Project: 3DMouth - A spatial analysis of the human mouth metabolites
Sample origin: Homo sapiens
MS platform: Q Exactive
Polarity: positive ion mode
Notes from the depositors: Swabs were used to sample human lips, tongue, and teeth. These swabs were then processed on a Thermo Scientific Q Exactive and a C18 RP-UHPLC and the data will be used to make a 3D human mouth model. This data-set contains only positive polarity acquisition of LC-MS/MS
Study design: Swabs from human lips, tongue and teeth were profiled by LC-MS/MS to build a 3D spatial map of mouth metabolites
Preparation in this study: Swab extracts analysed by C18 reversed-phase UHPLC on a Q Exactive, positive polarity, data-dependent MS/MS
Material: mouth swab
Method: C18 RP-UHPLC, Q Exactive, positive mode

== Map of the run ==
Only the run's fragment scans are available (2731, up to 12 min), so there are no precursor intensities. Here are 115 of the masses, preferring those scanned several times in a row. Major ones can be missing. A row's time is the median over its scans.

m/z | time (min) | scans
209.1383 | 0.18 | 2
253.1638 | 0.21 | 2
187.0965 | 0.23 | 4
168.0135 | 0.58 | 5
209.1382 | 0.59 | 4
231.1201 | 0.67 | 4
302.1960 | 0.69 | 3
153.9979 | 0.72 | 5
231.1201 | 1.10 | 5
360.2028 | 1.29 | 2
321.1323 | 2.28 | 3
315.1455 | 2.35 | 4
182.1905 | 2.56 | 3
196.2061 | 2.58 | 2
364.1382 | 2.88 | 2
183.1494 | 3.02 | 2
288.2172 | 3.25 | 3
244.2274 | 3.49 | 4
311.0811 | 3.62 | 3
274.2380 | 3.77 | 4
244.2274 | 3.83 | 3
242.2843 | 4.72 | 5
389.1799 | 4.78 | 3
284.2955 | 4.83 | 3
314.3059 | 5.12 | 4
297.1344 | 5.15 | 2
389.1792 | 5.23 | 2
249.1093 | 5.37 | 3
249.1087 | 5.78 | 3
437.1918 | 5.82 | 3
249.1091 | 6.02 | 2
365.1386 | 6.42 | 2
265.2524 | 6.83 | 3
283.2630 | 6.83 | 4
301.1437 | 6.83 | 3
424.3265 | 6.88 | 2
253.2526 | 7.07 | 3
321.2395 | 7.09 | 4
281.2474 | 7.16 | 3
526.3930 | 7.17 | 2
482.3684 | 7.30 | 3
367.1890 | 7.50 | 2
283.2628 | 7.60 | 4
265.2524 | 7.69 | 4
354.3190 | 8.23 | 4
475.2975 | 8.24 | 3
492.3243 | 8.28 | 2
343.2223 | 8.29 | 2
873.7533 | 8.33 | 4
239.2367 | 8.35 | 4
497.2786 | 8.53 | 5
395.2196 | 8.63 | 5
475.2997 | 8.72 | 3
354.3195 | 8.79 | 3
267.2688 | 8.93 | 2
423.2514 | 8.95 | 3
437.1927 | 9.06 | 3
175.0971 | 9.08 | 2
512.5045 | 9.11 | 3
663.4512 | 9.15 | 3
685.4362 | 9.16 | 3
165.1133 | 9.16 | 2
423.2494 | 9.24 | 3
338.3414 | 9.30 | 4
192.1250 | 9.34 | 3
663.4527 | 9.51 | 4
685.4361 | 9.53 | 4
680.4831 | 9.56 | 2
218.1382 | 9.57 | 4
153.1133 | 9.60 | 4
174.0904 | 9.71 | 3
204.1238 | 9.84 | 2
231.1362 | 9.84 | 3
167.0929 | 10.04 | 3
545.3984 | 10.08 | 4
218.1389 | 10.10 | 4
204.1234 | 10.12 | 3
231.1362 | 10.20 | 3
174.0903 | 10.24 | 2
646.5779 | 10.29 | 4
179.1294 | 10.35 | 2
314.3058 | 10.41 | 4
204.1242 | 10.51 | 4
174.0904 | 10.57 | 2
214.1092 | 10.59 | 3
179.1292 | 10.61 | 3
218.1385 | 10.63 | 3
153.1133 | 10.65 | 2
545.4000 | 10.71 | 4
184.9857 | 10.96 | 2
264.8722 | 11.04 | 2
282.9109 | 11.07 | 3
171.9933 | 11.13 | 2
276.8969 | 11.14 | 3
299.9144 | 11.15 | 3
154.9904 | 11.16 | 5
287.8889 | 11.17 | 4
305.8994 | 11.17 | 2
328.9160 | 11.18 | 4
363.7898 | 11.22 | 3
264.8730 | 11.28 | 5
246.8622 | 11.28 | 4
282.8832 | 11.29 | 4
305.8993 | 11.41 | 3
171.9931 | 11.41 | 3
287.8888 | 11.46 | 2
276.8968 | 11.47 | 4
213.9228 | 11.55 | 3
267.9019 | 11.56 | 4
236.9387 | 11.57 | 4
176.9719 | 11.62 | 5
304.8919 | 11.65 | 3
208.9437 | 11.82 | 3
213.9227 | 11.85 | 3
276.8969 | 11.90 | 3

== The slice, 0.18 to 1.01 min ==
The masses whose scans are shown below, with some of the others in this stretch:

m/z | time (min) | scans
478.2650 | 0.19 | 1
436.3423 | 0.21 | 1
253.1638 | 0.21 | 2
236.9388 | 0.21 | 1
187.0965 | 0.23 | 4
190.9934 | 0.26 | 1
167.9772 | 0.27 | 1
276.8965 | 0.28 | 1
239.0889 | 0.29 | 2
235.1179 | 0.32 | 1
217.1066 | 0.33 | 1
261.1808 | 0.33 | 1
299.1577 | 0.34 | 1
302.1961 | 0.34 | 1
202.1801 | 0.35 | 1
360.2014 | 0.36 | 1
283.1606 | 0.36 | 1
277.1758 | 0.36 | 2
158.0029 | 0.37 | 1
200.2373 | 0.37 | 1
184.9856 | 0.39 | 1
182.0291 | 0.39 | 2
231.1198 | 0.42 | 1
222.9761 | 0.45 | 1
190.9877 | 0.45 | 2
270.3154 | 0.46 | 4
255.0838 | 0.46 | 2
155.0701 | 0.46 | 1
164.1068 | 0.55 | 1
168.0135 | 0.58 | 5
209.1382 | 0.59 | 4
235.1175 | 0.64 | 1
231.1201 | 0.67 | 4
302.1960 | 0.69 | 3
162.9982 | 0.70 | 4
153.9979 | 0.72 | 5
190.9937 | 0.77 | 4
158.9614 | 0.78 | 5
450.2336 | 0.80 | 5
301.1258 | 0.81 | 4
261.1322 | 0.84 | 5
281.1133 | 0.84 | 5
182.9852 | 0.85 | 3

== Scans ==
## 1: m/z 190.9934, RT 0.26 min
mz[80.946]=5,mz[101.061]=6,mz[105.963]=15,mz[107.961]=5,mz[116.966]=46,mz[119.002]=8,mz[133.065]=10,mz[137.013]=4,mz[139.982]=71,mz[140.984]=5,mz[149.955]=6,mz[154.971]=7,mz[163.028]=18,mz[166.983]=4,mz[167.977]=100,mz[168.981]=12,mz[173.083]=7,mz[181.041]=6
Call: Likely inorganic or metal-containing ion.

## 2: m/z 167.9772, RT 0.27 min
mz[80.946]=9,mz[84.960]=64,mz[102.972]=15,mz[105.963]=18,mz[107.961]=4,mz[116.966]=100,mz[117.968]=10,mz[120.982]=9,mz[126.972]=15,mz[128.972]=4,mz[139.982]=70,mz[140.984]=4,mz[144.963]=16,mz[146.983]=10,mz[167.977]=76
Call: Likely inorganic or metal-containing ion.

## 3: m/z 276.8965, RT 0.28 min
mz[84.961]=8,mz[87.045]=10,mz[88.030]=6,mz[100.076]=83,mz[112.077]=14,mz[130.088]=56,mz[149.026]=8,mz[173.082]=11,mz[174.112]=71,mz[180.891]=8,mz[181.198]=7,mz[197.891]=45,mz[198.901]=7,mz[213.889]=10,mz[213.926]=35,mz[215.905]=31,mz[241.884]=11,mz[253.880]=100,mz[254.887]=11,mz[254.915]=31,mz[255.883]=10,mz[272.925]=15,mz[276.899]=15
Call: Likely inorganic or metal-containing ion. This scan alone may not settle the call.

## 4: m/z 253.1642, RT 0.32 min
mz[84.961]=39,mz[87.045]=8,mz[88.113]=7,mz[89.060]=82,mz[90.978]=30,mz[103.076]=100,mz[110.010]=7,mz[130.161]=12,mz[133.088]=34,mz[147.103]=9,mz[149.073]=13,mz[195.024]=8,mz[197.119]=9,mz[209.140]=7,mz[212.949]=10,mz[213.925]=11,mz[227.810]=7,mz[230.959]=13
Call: [M+H]+ of C11H24O6; a weak lead is 2,5,8,11,14-Pentaoxahexadecan-16-ol, COCCOCCOCCOCCOCCO or something close to it.
Possible structures for C11H24O6 [M+H]+ (probability): 2,5,8,11,14-Pentaoxahexadecan-16-ol, COCCOCCOCCOCCOCCO 0.37; none of these 0.63
Assigned peaks: 209.140 C9H21O5+ (loss of C2H4O); 147.103 C7H15O3+; 133.088 C6H13O3+; 103.076 C5H11O2+; 89.060 C4H9O2+; 87.045 C4H7O2+

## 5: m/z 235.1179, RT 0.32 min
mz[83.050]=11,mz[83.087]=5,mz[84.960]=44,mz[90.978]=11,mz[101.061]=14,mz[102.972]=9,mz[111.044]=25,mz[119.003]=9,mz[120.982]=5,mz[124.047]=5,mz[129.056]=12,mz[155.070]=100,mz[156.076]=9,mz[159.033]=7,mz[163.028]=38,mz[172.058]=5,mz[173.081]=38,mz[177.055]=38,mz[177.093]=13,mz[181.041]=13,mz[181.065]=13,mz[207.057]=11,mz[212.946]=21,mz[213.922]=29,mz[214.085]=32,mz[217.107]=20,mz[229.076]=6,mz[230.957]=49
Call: The ion is C10H19O6+. This scan alone may not settle the call. Some main peaks are unassigned, so the spectrum may be mixed.

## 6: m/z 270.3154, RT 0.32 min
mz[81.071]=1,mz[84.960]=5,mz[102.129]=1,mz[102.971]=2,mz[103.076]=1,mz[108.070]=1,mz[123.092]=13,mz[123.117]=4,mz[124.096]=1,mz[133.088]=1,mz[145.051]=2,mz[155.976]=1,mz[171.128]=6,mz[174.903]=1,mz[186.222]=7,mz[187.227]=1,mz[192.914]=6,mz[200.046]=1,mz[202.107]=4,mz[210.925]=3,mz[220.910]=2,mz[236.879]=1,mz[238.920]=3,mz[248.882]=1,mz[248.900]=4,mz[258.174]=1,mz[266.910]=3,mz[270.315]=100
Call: The ion is C18H40N+. This scan alone may not settle the call.

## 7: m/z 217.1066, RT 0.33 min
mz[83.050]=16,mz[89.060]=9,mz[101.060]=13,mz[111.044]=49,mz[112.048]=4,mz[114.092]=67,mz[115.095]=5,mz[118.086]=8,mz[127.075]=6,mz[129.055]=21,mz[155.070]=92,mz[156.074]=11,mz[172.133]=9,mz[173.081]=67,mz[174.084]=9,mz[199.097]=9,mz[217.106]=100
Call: Best ion formula, uncertain: C10H17O5+. Class: Carboxylic acids and derivatives.
Assigned peaks: 217.106 precursor; 199.097 C10H15O4+ (loss of H2O); 173.081 C8H13O4+ (loss of C2H4O); 155.070 C8H11O3+ (loss of C2H6O2); 129.055 C6H9O3+ (loss of C4H8O2); 127.075 C7H11O2+ (loss of C3H6O3); 111.044 C6H7O2+; 101.060 C5H9O2+; 89.060 C4H9O2+; 83.050 C5H7O+

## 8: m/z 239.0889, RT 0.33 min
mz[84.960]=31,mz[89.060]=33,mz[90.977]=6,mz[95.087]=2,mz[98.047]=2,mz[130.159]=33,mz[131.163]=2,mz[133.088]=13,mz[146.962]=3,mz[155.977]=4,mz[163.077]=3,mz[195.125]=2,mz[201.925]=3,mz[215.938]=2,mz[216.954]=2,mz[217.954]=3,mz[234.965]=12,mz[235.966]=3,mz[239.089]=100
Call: The ion is C10H16NaO5+. This ion alone may not settle the call.

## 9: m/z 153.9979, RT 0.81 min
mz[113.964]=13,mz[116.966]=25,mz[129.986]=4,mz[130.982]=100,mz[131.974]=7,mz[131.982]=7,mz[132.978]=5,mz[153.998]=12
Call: Likely inorganic or metal-containing ion.

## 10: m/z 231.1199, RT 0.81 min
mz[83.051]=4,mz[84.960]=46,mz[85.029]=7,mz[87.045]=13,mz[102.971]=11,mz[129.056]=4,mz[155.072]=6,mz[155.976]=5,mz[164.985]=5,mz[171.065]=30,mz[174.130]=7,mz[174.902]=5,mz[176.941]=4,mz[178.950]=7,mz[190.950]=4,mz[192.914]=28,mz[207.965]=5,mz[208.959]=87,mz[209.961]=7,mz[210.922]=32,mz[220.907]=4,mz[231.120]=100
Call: The ion is C9H20NaO5+. This ion alone may not settle the call. Some main peaks are unassigned, so the spectrum may be mixed.

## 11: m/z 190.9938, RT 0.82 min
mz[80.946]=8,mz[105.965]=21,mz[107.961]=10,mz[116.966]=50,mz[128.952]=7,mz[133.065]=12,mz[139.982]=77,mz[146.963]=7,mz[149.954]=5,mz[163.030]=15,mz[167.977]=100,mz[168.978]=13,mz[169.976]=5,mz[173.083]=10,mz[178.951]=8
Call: Likely inorganic or metal-containing ion.

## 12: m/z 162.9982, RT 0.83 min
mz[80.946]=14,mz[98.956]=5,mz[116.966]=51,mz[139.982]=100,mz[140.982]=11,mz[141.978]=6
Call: Likely inorganic or metal-containing ion.

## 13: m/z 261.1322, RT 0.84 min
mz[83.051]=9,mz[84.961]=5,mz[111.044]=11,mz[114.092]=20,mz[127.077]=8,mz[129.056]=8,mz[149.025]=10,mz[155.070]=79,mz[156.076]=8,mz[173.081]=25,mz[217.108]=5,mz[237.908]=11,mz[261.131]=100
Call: Likely magnesium adduct ion: MgC12H19N3O2+.

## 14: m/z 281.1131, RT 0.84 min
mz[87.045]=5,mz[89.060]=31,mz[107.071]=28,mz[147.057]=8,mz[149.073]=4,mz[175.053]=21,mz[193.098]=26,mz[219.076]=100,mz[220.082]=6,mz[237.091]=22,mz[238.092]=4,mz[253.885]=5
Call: Best ion formula, uncertain: C13H17N2O5+. This scan alone may not settle the call.
Possible structures for C13H18N2O6 [M+H-H2O]+ (probability): Cc1ccc(NC(=O)OCCO)cc1NC(=O)OCCO 0.16; none of these 0.84
Assigned peaks: 219.076 C11H11N2O3+ (loss of C2H6O2); 193.098 C10H13N2O2+ (loss of C3H4O3); 175.053 C9H7N2O2+; 149.073 C8H9N2O+; 147.057 C8H7N2O+; 107.071 C4H11O3+; 89.060 C4H9O2+; 87.045 C4H7O2+

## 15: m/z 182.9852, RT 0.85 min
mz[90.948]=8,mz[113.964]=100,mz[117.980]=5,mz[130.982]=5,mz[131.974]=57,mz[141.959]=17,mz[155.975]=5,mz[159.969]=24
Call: Likely inorganic or metal-containing ion.

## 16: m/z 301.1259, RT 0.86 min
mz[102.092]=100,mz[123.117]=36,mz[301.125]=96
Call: Best ion formula, uncertain: C13H18N4NaO3+. This ion alone may not settle the call.
Assigned peaks: 301.125 precursor; 123.117 C9H15+; 102.092 C5H12NO+

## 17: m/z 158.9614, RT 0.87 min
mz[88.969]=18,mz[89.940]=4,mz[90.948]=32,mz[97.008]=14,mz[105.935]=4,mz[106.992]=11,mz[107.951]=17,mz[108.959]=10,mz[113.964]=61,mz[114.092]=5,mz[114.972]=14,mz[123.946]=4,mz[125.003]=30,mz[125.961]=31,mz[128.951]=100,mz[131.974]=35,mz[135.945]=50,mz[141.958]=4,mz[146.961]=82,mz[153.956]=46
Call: Likely salt cluster ion.

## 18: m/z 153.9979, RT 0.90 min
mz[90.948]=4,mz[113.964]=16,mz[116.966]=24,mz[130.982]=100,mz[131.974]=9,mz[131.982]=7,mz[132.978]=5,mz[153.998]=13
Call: Likely inorganic or metal-containing ion.

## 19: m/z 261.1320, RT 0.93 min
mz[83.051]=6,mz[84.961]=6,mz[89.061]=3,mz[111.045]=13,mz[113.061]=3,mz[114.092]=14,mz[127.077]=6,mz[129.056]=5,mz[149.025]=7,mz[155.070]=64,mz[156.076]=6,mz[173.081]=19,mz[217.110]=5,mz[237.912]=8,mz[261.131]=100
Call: Likely magnesium adduct ion: MgC12H19N3O2+.

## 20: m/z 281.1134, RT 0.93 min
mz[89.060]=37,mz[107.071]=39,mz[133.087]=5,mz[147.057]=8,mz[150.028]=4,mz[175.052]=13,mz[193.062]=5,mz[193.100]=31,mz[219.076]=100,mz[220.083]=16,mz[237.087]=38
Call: Best ion formula, uncertain: C13H17N2O5+. This scan alone may not settle the call.
Possible structures for C13H18N2O6 [M+H-H2O]+ (probability): Cc1ccc(NC(=O)OCCO)cc1NC(=O)OCCO 0.16; none of these 0.84
Assigned peaks: 237.087 C11H13N2O4+ (loss of C2H4O); 219.076 C11H11N2O3+ (loss of C2H6O2); 193.100 C10H13N2O2+ (loss of C3H4O3); 193.062 C9H9N2O3+ (loss of C4H8O2); 175.052 C9H7N2O2+; 147.057 C8H7N2O+; 133.087 C6H13O3+; 107.071 C4H11O3+; 89.060 C4H9O2+

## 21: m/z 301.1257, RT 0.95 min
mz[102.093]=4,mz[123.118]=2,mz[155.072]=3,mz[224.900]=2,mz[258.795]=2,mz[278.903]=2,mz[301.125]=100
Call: C13H18N4NaO3+; most likely C13H18N4O3 as [M+Na]+. No structure assigned. This ion alone may not settle the call.
Assigned peaks: 301.125 precursor; 155.072 C8H11O3+; 123.118 C9H15+; 102.093 C5H12NO+

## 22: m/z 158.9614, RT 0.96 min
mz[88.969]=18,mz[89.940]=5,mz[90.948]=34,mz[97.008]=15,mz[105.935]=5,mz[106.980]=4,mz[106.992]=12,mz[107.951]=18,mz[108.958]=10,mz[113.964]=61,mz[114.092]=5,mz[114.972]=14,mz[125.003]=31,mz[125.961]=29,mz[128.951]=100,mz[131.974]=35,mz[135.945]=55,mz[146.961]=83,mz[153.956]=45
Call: Likely salt cluster ion.

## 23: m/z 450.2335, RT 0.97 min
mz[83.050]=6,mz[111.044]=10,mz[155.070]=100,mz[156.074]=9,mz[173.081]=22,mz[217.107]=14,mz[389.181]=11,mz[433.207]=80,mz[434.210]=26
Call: Likely 1,4,7,14,17,20-hexaoxacyclohexacosane-8,13,21,26-tetrone, O=C1CCCCC(=O)OCCOCCOC(=O)CCCCC(=O)OCCOCCO1 (C20H32O10, [M+NH4]+). Class: Carboxylic acids and derivatives.
Possible structures for C20H32O10 [M+NH4]+ (probability): 1,4,7,14,17,20-hexaoxacyclohexacosane-8,13,21,26-tetrone, O=C1CCCCC(=O)OCCOCCOC(=O)CCCCC(=O)OCCOCCO1 0.74; none of these 0.26
Assigned peaks: 433.207 C20H33O10+ (loss of NH3); 389.181 C18H29O9+ (loss of C2H7NO); 217.107 C10H17O5+; 173.081 C8H13O4+; 155.070 C8H11O3+; 111.044 C6H7O2+; 83.050 C5H7O+

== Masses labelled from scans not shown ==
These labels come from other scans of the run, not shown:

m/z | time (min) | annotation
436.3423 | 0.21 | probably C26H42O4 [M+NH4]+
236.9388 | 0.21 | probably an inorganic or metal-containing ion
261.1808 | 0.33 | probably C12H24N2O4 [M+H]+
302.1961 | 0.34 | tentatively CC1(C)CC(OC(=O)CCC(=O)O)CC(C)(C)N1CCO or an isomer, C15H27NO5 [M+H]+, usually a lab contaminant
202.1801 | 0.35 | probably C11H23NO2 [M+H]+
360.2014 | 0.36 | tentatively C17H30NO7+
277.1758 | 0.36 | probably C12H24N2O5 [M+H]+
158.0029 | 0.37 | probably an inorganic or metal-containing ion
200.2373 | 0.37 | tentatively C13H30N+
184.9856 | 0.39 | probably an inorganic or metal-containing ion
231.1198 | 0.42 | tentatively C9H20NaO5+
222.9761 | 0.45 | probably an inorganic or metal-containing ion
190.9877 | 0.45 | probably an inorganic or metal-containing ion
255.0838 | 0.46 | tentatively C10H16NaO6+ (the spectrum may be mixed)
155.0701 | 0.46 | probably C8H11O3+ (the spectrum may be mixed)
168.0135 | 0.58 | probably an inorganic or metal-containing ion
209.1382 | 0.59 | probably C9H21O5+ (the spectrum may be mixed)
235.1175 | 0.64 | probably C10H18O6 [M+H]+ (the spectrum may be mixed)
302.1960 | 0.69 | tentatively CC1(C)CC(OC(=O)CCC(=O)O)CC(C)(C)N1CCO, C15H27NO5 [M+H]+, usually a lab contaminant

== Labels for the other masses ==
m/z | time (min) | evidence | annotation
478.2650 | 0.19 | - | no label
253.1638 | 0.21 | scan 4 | tentatively 2,5,8,11,14-Pentaoxahexadecan-16-ol or an isomer, C11H24O6 [M+H]+, usually a lab contaminant
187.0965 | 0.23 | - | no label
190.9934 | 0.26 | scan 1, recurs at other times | probably an inorganic or metal-containing ion (perhaps background, or a peak's tail)
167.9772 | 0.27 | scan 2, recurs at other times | probably an inorganic or metal-containing ion (perhaps background, or a peak's tail)
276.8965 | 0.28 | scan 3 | probably an inorganic or metal-containing ion
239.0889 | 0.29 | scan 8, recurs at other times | probably C10H16NaO5+ (perhaps background, or a peak's tail)
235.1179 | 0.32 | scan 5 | probably C10H19O6+ (the spectrum may be mixed)
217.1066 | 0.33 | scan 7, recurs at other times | tentatively C10H17O5+ (perhaps background, or a peak's tail)
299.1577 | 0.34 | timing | probably [M+Na]+ of the molecule that gives 277.1758 (C12H24N2O5)
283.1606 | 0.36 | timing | probably [M+Na]+ of the molecule that gives 261.1808 (C12H24N2O4)
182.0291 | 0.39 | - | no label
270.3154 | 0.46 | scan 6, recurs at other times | probably C18H40N+ (perhaps background, or a peak's tail)
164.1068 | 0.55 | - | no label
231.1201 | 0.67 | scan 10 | probably C9H20NaO5+ (the spectrum may be mixed)
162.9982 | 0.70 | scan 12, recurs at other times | probably an inorganic or metal-containing ion (perhaps background, or a peak's tail)
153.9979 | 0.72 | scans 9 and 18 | probably an inorganic or metal-containing ion
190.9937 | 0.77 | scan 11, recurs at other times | probably an inorganic or metal-containing ion (perhaps background, or a peak's tail)
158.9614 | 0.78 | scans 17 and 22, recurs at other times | probably a salt cluster ion (perhaps background, or a peak's tail)
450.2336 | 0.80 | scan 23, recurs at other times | likely 1,4,7,14,17,20-hexaoxacyclohexacosane-8,13,21,26-tetrone, C20H32O10 [M+NH4]+, usually a lab contaminant (perhaps background, or a peak's tail)
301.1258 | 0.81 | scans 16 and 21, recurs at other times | probably C13H18N4O3 [M+Na]+ (perhaps background, or a peak's tail)
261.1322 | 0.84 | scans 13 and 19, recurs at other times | probably a magnesium adduct ion (perhaps background, or a peak's tail)
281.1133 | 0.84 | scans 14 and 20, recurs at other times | tentatively C13H17N2O5+ (perhaps background, or a peak's tail)
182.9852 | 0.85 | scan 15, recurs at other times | probably an inorganic or metal-containing ion (perhaps background, or a peak's tail)

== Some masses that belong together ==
- At 0.33 min, 2 masses probably come from one molecule, C12H24N2O4: 261.1808 [M+H]+ and 283.1606 [M+Na]+.
- At 0.36 min, 2 masses probably come from one molecule, C12H24N2O5: 277.1758 [M+H]+ and 299.1577 [M+Na]+.